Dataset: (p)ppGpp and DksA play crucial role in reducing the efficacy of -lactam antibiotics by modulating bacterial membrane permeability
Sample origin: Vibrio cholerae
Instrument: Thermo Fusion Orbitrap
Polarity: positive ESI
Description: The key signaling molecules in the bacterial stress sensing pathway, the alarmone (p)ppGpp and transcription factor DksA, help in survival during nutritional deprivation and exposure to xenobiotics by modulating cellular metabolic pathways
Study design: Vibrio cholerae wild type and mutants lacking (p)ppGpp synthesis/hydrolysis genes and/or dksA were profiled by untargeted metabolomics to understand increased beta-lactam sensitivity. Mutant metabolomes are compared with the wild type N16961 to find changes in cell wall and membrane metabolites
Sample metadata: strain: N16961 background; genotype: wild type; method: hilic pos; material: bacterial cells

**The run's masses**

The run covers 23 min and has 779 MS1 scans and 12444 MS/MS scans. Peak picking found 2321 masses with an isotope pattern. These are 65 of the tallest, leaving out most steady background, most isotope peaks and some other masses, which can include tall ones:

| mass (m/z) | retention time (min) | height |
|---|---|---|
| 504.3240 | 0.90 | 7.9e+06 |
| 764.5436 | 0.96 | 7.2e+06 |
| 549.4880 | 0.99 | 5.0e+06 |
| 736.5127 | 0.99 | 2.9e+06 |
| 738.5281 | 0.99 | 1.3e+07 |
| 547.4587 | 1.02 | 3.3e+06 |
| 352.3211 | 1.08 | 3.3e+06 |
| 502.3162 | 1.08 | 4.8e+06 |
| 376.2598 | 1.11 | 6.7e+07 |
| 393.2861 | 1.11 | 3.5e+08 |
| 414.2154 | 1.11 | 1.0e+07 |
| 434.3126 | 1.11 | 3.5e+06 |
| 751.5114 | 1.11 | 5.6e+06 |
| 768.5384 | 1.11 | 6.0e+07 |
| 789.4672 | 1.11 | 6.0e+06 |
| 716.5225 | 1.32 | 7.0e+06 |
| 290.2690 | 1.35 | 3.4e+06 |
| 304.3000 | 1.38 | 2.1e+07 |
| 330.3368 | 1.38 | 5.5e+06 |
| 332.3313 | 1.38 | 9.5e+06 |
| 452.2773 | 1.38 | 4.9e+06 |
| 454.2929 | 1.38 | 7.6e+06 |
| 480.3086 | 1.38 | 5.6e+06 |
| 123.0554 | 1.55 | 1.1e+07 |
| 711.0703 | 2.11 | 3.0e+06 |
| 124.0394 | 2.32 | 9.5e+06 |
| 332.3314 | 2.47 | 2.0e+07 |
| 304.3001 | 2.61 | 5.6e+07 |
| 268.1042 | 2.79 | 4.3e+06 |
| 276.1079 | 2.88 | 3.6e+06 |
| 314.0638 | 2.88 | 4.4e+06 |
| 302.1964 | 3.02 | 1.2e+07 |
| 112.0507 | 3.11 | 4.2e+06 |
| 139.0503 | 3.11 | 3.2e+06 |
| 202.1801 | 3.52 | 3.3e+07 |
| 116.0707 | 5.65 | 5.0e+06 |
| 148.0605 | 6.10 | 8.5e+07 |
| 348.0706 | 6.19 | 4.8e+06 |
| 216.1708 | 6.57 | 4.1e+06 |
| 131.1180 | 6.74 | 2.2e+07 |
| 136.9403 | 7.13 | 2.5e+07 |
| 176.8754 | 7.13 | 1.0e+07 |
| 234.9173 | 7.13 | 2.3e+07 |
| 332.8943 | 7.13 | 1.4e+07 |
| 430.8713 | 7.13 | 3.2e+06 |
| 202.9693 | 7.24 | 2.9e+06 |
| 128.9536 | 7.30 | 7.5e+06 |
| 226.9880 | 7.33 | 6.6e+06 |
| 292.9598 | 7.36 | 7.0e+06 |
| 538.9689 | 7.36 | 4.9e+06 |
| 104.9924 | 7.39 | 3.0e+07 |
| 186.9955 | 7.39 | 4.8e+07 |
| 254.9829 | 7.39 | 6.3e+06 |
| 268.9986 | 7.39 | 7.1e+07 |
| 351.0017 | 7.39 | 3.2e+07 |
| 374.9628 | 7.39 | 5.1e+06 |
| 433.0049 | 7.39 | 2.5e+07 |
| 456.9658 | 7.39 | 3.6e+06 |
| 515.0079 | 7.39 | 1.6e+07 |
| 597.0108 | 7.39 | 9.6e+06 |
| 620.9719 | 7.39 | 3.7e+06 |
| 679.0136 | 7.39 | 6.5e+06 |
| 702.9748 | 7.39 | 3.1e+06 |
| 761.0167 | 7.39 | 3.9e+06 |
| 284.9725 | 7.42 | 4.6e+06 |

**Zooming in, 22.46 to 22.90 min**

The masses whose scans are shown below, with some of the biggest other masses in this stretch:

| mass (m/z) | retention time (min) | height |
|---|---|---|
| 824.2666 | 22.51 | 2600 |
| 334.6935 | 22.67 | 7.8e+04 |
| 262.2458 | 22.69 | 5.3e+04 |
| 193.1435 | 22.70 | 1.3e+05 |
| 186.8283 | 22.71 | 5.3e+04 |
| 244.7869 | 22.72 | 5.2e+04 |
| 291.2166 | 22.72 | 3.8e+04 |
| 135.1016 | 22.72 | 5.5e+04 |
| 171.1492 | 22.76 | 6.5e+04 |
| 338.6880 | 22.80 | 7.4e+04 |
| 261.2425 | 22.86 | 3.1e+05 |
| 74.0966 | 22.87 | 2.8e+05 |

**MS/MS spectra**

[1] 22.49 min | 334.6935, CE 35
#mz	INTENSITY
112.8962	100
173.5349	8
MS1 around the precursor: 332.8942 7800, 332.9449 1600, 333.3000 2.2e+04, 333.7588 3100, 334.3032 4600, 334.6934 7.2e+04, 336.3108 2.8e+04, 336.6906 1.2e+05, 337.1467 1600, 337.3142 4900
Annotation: Reads as inorganic or metal-containing ion. A better scan would help confirm this. (p = 0.78)

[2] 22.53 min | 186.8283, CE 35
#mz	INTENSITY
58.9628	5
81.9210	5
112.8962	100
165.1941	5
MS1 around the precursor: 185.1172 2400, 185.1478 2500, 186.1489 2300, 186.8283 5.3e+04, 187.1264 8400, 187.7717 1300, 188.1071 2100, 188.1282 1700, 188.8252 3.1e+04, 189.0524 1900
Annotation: Reads as inorganic or metal-containing ion. (p = 0.65)

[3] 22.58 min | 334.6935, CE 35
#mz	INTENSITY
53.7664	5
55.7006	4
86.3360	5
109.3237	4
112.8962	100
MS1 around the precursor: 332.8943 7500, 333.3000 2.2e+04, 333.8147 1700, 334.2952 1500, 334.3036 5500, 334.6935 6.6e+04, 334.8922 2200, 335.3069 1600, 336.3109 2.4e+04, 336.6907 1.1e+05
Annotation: Reads as inorganic or metal-containing ion. A better scan would help confirm this. (p = 0.78)

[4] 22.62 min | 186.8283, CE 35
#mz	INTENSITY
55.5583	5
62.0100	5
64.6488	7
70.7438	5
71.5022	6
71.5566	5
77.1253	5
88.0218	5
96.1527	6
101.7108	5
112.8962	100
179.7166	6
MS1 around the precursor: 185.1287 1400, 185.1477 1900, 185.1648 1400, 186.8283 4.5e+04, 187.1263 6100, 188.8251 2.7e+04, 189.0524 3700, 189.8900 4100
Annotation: Reads as inorganic or metal-containing ion. A better scan would help confirm this. (p = 0.78)

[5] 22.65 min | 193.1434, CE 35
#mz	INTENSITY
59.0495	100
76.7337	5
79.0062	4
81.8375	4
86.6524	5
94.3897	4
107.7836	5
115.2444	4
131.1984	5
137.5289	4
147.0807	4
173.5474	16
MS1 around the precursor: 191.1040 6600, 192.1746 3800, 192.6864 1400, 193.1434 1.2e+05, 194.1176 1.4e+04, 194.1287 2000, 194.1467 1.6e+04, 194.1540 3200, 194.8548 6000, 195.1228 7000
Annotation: Ion formula probably C9H21O4+. (p = 0.89).
Peaks:
m/z 59.0495 C3H7O+

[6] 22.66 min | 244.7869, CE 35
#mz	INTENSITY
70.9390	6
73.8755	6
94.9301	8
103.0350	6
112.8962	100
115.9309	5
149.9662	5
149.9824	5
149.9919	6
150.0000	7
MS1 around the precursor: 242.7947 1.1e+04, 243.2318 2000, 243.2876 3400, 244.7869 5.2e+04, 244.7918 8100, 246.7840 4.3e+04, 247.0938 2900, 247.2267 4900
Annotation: Reads as inorganic or metal-containing ion. (p = 0.80)

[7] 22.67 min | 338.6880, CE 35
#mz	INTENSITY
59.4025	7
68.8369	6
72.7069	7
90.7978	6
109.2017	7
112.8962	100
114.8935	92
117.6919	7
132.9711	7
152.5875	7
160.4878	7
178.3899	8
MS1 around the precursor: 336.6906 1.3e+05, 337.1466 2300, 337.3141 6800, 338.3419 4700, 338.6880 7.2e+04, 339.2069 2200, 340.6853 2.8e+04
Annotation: Reads as inorganic or metal-containing ion. A better scan would help confirm this. (p = 0.78)

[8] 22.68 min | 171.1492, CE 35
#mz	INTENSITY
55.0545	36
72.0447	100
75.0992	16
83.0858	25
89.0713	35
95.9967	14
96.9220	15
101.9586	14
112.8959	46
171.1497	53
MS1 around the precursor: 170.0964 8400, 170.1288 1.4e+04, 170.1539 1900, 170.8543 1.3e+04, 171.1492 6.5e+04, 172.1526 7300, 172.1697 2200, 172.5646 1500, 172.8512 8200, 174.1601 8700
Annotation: [M+H]+ of C9H18N2O; best candidate, uncertain: 3-Cyclohexyl-1,1-dimethylurea, CN(C)C(=O)NC1CCCCC1. (p = 0.58).
Peaks:
m/z 171.1497 C9H19N2O+ (precursor)
m/z 89.0713 C3H9N2O+ loss of C6H10
m/z 83.0858 C6H11+ loss of C3H8N2O
m/z 72.0447 C3H6NO+ loss of C6H13N
m/z 55.0545 C4H7+
Ranked candidates for C9H18N2O [M+H]+:
3-Cyclohexyl-1,1-dimethylurea, CN(C)C(=O)NC1CCCCC1 (58%)
N,N,4,4,6-pentamethyl-5,6-dihydro-1,3-oxazin-2-amine, CC1CC(C)(C)N=C(N(C)C)O1 (5%)
other (37%)

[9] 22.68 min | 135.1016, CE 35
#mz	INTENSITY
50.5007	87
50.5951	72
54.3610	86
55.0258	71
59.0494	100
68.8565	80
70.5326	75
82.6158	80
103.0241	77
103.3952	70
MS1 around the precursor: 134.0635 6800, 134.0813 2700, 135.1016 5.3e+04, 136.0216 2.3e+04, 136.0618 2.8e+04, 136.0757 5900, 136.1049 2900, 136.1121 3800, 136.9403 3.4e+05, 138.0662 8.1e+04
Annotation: Ion C6H15O3+, likely [M+H]+ of C6H14O3; structure open. Much of the strong signal is not assigned to this ion.

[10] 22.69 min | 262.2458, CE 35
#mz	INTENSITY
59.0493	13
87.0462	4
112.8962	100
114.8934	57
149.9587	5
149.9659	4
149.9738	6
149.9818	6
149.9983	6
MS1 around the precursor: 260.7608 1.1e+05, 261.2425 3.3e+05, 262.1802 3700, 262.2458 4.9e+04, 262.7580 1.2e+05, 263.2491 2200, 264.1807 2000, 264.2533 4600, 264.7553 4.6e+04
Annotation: Composition C15H33O3+; not identified further. The selected precursor is its M+1 isotope peak. The spectrum may be mixed.

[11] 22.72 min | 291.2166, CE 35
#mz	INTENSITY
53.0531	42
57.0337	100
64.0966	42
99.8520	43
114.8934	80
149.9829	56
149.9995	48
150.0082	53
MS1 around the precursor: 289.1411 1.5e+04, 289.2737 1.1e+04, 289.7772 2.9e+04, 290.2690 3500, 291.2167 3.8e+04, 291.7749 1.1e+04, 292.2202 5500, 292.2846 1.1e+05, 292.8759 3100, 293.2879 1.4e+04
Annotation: Ion formula probably C15H31O5+. Much of the strong signal is not assigned to this ion.

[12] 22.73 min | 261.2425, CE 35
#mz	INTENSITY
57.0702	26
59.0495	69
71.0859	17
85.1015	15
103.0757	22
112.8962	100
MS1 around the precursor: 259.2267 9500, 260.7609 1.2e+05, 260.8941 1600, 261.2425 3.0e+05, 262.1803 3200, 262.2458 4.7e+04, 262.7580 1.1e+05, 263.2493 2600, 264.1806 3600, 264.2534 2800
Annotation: Ion C15H33O3+, likely [M+H]+ of C15H32O3; structure open. (p = 0.95). Likely class: Organooxygen compounds.
Peaks:
m/z 103.0757 C5H11O2+
m/z 85.1015 C6H13+
m/z 71.0859 C5H11+
m/z 59.0495 C3H7O+
m/z 57.0702 C4H9+
Ranked candidates for C15H32O3 [M+H]+:
1-[2-(2-methoxyethoxy)ethoxy]decane, CCCCCCCCCCOCCOCCOC (45%)
other (55%)

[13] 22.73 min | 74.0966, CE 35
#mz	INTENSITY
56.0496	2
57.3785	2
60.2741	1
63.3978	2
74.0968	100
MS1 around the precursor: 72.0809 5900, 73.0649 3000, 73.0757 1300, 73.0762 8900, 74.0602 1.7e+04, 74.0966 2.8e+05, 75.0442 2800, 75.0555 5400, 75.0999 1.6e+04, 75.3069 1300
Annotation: Ion formula probably C4H12N+. A better scan would help confirm this.

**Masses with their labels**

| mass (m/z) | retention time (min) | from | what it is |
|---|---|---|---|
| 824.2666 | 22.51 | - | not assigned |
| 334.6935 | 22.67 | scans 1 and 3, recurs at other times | probably an inorganic or metal-containing ion (perhaps background, or a peak's tail) |
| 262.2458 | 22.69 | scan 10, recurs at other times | perhaps an isotope peak of C15H33O3+ (perhaps background, or a peak's tail) |
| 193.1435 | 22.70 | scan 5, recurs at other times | tentatively C9H21O4+ (perhaps background, or a peak's tail) |
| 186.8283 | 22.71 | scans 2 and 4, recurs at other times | probably an inorganic or metal-containing ion (perhaps background, or a peak's tail) |
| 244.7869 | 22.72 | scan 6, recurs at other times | probably an inorganic or metal-containing ion (perhaps background, or a peak's tail) |
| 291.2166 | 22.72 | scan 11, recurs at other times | tentatively C15H31O5+ (the spectrum may be mixed) (perhaps background, or a peak's tail) |
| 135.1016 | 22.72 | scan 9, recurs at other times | probably C6H14O3 [M+H]+ (the spectrum may be mixed) (perhaps background, or a peak's tail) |
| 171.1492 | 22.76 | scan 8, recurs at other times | tentatively 3-Cyclohexyl-1,1-dimethylurea, C9H18N2O [M+H]+ (perhaps background, or a peak's tail) |
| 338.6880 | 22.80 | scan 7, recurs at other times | probably an inorganic or metal-containing ion (perhaps background, or a peak's tail) |
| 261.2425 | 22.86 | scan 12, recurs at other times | probably C15H32O3 [M+H]+ (perhaps background, or a peak's tail) |
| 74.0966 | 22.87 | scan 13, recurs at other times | tentatively C4H12N+ (perhaps background, or a peak's tail) |